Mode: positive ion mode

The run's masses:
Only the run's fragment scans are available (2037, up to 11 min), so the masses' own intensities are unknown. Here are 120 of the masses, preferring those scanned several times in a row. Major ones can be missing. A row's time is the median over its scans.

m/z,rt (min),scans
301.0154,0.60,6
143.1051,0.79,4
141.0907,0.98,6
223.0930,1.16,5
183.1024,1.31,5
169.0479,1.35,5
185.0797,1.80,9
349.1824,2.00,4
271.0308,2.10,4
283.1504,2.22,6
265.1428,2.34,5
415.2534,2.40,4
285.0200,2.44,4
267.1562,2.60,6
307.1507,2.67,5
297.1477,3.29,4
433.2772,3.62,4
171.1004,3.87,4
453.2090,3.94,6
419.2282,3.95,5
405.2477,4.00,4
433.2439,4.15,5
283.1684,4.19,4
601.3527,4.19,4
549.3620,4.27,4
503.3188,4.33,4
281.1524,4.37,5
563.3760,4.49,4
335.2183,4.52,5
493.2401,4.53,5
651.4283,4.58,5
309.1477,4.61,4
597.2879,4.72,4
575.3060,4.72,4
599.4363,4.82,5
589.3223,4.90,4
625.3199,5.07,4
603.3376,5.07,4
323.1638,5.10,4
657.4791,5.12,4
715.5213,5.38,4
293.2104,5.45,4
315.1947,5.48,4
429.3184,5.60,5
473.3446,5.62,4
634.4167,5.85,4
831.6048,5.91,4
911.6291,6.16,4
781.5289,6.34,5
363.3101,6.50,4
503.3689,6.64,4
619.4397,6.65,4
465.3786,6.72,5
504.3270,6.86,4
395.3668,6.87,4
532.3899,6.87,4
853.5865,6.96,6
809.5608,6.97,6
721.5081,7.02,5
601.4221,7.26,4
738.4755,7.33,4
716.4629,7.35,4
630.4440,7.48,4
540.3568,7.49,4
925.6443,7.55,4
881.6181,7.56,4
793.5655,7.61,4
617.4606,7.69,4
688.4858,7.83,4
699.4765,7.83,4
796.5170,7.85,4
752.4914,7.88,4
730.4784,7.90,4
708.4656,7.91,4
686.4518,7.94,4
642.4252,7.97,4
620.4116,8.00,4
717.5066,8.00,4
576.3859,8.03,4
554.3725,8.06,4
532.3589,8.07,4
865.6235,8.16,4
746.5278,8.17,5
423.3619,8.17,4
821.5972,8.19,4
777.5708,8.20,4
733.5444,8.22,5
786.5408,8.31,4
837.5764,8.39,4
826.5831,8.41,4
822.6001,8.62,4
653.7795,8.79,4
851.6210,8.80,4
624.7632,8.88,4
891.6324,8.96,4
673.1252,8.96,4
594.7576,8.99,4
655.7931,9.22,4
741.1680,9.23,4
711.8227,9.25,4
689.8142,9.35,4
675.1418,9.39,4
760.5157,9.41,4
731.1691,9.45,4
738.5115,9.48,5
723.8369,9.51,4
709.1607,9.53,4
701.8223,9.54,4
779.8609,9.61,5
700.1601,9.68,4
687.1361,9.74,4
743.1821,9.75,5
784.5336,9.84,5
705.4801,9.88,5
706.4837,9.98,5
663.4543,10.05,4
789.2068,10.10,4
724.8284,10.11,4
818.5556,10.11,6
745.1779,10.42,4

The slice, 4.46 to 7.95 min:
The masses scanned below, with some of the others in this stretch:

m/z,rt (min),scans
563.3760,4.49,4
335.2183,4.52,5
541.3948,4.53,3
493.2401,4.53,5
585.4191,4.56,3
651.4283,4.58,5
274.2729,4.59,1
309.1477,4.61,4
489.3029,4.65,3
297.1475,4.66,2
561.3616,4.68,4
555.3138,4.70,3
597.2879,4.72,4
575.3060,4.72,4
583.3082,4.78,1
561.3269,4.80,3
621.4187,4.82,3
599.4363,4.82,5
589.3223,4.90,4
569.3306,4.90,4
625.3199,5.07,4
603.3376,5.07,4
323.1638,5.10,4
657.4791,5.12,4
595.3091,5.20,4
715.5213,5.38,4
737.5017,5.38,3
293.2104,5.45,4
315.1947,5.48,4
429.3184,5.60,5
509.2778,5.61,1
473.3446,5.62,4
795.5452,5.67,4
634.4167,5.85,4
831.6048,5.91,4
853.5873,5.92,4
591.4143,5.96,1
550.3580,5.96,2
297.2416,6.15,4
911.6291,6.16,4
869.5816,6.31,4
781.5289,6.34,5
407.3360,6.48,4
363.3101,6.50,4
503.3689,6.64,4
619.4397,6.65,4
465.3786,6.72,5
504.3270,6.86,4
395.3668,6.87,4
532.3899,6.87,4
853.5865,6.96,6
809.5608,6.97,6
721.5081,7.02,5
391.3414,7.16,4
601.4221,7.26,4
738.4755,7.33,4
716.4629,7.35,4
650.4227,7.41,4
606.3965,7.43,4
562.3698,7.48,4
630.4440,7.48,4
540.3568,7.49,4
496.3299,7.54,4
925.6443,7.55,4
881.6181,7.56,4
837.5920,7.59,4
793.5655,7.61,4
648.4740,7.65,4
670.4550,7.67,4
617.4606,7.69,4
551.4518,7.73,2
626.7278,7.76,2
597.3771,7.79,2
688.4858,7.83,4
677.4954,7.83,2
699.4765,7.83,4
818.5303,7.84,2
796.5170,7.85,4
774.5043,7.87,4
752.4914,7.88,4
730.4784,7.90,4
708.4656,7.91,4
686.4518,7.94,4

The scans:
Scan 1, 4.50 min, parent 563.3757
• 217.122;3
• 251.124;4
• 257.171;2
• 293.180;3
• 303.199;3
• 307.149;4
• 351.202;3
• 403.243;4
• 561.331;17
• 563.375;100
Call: Ion formula C27H56NaO10+; adduct and structure open. This ion alone may not settle the call.

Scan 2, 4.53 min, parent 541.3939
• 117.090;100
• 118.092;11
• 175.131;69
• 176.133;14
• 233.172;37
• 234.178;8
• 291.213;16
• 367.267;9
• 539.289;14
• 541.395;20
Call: Ion formula C27H57O10+; adduct and structure open. A better scan would help confirm this.

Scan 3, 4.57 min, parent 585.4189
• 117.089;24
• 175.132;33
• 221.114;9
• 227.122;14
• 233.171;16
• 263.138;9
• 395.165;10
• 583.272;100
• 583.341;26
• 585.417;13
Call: Ion formula probably C29H61O11+. A better scan would help confirm this. Some main peaks are unassigned, so the spectrum may be mixed.

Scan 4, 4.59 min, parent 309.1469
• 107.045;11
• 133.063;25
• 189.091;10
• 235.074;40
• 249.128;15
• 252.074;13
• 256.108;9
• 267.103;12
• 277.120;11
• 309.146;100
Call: Ion formula probably C20H21O3+. A better scan would help confirm this.

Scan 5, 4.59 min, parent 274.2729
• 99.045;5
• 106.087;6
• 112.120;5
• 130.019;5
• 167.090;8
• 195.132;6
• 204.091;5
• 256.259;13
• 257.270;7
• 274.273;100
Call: Ion formula C16H36NO2+; adduct and structure open. A better scan would help confirm this.

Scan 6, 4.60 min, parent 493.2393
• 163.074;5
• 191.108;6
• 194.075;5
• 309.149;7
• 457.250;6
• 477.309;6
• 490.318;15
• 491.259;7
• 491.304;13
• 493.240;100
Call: Ion formula probably C24H38NaO9+. This ion alone may not settle the call.

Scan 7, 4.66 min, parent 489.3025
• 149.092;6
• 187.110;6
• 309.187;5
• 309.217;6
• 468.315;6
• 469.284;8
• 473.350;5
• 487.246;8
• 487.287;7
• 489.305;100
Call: Ion formula probably C23H46NaO9+. This ion alone may not settle the call.

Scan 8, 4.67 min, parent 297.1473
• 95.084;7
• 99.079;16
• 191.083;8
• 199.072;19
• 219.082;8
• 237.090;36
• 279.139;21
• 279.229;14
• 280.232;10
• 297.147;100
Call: Ion formula C19H21O3+; adduct and structure open. A better scan would help confirm this.

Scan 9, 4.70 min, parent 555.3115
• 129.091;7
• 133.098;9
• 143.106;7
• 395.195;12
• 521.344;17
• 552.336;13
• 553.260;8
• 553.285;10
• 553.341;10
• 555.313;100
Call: Ion formula probably C27H48NaO10+. This ion alone may not settle the call.

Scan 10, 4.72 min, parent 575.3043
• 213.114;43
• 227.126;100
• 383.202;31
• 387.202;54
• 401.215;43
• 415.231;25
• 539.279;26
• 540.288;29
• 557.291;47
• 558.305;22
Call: Ion formula probably C28H47O12+. A better scan would help confirm this.

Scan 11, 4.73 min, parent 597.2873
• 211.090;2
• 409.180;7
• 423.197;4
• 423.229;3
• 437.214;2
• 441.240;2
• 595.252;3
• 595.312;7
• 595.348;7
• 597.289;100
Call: Ion formula probably C28H46NaO12+. A better scan would help confirm this.

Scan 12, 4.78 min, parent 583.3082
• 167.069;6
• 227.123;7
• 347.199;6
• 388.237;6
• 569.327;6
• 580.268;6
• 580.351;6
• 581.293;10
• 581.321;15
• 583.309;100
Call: Ion formula C28H48NaO11+; adduct and structure open. This ion alone may not settle the call.

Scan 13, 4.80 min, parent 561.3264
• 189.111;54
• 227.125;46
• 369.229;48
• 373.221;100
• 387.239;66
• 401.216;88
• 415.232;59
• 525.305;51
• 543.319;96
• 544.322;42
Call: Ion formula probably C28H49O11+.
Peaks:
- 525.305 C28H45O9+ loss of 2 H2O
- 415.232 C21H35O8+
- 401.216 C20H33O8+
- 387.239 C20H35O7+
- 373.221 C19H33O7+
- 189.111 C9H17O4+

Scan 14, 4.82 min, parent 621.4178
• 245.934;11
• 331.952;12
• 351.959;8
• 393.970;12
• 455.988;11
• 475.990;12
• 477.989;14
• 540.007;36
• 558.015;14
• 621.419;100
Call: Ion formula C30H62NaO11+; adduct and structure open. This ion alone may not settle the call. Some main peaks are unassigned, so the spectrum may be mixed.

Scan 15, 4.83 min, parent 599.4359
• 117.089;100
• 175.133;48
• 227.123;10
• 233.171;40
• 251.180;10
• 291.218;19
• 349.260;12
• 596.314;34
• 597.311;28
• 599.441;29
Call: Ion formula C30H63O11+; adduct and structure open. A better scan would help confirm this. Some main peaks are unassigned, so the spectrum may be mixed.

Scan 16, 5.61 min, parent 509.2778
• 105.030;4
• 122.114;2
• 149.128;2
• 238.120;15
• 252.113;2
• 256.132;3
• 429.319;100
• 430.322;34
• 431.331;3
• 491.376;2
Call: Likely formula C22H46O9S ([M+Na]+, ion C22H46NaO9S+).
Structure candidates for C22H46O9S [M+Na]+, most likely first:
- 0.43 C12-alkyl-5-ethoxy-sulfate, CCCCCCCCCCCCOCCOCCOCCOCCOCCOS(=O)(=O)O
- 0.57 something else
Peaks:
- 429.319 C22H46NaO6+ loss of SO3
- 238.120 C13H18O4+•

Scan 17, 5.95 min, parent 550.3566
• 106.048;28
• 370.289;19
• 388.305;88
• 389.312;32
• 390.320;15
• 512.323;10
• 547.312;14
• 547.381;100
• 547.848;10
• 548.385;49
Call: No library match. Formula: undetermined. Neutral losses: C6H10O5 to 388.305.

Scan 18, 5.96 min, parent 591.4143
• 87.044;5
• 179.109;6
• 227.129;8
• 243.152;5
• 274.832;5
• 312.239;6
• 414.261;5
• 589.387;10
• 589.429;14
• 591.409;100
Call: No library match. Formula: undetermined. Small ions: 87.044 C4H7O2+.

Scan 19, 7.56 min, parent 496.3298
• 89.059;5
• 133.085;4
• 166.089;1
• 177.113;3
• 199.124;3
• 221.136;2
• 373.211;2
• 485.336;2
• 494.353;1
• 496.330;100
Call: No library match. Formula: undetermined.

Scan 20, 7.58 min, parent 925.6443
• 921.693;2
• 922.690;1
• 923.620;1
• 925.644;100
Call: Ion formula probably C46H94NaO16+. This ion alone may not settle the call.

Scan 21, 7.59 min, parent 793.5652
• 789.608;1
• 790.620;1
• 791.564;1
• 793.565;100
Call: Ion formula probably C40H82NaO13+. This ion alone may not settle the call.

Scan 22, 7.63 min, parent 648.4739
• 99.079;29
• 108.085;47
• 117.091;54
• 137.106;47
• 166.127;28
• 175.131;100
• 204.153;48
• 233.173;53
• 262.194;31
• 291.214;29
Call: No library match. Formula: undetermined. Small ions: 117.091 C6H13O2+.

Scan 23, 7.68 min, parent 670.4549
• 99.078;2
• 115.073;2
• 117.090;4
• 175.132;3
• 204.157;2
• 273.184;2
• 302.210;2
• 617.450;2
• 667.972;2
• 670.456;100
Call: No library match. Formula: undetermined.

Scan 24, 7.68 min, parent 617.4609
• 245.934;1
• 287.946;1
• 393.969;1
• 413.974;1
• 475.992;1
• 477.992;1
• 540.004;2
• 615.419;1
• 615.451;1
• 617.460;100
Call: Ion formula probably C32H66NaO9+. This ion alone may not settle the call.

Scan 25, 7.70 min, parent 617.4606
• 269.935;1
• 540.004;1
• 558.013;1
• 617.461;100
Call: Ion formula probably C32H66NaO9+. This ion alone may not settle the call.

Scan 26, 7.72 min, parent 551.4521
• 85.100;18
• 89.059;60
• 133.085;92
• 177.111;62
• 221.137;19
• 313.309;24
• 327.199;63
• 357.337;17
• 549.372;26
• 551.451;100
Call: Likely formula C30H62O8 ([M+H]+, ion C30H63O8+). A better scan would help confirm this.
Structure candidates for C30H62O8 [M+H]+, most likely first:
- 0.28 CCCCCCCCCCCCCCCCOCCOCCOCCOCCOCCOCCOCCO
- 0.72 something else
Peaks:
- 551.451 C30H63O8+ (precursor)
- 357.337 C22H45O3+
- 327.199 C14H31O8+
- 313.309 C20H41O2+
- 85.100 C6H13+

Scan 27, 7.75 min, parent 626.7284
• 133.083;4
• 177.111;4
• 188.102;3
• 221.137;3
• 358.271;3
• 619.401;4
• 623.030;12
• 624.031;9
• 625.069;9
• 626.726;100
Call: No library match. Formula: undetermined.

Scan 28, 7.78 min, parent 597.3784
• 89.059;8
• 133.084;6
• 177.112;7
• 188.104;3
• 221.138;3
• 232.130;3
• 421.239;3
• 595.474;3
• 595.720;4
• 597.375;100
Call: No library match. Formula: undetermined. Small ions: 89.059 C4H9O2+. Possible markers: 89.059 (polyethylene glycol unit).

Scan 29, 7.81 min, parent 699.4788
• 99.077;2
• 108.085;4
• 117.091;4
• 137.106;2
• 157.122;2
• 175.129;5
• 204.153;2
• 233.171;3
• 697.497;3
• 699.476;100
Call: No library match. Formula: undetermined. Small ions: 157.122 C9H17O2+, 117.091 C6H13O2+.

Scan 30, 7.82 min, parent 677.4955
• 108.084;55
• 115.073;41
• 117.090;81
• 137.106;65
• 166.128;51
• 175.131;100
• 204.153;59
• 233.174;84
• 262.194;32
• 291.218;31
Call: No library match. Formula: undetermined.

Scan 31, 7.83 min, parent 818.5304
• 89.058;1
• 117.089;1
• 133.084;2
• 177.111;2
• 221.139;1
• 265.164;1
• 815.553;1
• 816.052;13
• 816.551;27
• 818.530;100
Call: Ion formula probably C46H77NO9P+. A better scan would help confirm this.

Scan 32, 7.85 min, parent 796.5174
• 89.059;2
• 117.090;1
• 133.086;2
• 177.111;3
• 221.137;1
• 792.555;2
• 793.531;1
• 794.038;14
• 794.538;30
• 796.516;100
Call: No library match. Formula: undetermined. Small ions: 133.086 C6H13O3+, 89.059 C4H9O2+.

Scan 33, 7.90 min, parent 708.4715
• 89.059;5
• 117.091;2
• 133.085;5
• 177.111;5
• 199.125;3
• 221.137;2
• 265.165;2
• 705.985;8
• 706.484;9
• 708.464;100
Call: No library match. Formula: undetermined. Small ions: 117.091 C6H13O2+.

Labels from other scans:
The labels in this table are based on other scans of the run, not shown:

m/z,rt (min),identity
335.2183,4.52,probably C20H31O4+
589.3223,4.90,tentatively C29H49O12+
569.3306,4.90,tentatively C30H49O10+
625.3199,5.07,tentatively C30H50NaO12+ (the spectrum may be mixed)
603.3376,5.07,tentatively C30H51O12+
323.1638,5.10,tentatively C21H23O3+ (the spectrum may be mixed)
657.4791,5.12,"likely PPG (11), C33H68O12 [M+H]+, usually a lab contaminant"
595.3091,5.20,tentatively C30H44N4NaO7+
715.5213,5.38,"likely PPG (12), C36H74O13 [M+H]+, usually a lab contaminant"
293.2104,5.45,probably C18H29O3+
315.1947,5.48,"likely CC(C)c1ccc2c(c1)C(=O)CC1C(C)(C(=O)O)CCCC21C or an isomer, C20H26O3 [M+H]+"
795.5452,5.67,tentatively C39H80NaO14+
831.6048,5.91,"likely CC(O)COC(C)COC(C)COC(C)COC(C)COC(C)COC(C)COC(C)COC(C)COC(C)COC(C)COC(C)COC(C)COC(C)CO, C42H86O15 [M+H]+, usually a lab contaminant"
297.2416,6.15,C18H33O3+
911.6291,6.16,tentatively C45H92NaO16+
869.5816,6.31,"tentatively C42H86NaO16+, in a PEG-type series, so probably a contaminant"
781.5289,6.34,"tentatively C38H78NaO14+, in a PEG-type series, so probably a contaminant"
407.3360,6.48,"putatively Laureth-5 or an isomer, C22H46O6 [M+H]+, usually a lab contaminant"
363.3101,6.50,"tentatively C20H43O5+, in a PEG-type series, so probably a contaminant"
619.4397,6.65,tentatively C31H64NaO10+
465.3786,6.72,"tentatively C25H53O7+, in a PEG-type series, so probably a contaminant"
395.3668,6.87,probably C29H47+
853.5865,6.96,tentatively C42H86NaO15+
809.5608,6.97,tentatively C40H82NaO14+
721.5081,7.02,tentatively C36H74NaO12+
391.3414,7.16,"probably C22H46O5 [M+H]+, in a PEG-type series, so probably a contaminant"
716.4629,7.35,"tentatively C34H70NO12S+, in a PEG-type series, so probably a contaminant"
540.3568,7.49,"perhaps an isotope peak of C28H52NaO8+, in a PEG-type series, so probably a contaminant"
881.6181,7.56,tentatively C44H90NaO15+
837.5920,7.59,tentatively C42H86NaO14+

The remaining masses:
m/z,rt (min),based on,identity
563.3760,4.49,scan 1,probably C27H56NaO10+
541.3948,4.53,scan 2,probably C27H57O10+
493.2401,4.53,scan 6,tentatively C24H38NaO9+
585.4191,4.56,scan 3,tentatively C29H61O11+ (the spectrum may be mixed)
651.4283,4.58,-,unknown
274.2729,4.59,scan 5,probably C16H36NO2+
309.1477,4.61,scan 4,tentatively C20H21O3+
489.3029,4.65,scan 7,tentatively C23H46NaO9+
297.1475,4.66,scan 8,probably C19H21O3+
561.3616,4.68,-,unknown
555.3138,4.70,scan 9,tentatively C27H48NaO10+
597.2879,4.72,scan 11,tentatively C28H46NaO12+
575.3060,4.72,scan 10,tentatively C28H47O12+
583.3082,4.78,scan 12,probably C28H48NaO11+
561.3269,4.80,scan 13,tentatively C28H49O11+
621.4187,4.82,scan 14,probably C30H62NaO11+ (the spectrum may be mixed)
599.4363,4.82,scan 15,probably C30H63O11+ (the spectrum may be mixed)
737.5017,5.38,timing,"probably [M+Na]+ of the molecule that gives 715.5213 (likely PPG (12)), usually a lab contaminant"
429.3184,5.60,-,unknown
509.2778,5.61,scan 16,probably C22H46O9S [M+Na]+
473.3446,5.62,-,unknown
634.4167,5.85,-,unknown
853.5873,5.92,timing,"probably [M+Na]+ of the molecule that gives 831.6048 (C42H86O15), usually a lab contaminant"
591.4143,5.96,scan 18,unknown
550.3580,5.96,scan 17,unknown
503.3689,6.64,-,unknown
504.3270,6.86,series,"probably an ethoxylated polymer, one of a series 44.026 Da apart in neutral mass"
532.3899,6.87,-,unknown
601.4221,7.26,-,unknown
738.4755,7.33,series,"probably an ethoxylated polymer, one of a series 44.026 Da apart in neutral mass"
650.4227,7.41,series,"probably an ethoxylated polymer, one of a series 44.026 Da apart in neutral mass"
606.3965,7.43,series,"probably an ethoxylated polymer, one of a series 44.026 Da apart in neutral mass"
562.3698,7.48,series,"probably an ethoxylated polymer, one of a series 44.026 Da apart in neutral mass"
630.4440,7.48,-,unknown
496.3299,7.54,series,"probably an ethoxylated polymer, one of a series 44.026 Da apart in neutral mass"
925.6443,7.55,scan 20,tentatively C46H94NaO16+
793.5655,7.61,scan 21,tentatively C40H82NaO13+
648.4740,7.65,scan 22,unknown
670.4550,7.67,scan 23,unknown
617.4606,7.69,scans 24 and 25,tentatively C32H66NaO9+
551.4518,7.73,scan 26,probably C30H62O8 [M+H]+
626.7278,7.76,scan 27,unknown
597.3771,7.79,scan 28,unknown
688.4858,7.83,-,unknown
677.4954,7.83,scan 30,unknown
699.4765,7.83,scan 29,unknown
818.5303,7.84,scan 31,"tentatively C46H77NO9P+, in a PEG-type series, so probably a contaminant"
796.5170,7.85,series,"probably an ethoxylated polymer, one of a series 44.026 Da apart in neutral mass"
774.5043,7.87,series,"probably an ethoxylated polymer, one of a series 44.026 Da apart in neutral mass"
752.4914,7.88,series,"probably an ethoxylated polymer, one of a series 44.026 Da apart in neutral mass"
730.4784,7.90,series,"probably an ethoxylated polymer, one of a series 44.026 Da apart in neutral mass"
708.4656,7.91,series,"probably an ethoxylated polymer, one of a series 44.026 Da apart in neutral mass"
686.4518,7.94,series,"probably an ethoxylated polymer, one of a series 44.026 Da apart in neutral mass"

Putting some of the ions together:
- At 5.38 min, 2 masses probably come from one molecule, likely PPG (12) (C36H74O13), usually a lab contaminant: 715.5213 [M+H]+ and 737.5017 [M+Na]+.
- At 5.91 min, 2 masses probably come from one molecule, likely CC(O)COC(C)COC(C)COC(C)COC(C)COC(C)COC(C)COC(C)COC(C)COC(C)COC(C)COC(C)COC(C)COC(C)CO (C42H86O15), usually a lab contaminant: 831.6048 [M+H]+ and 853.5873 [M+Na]+.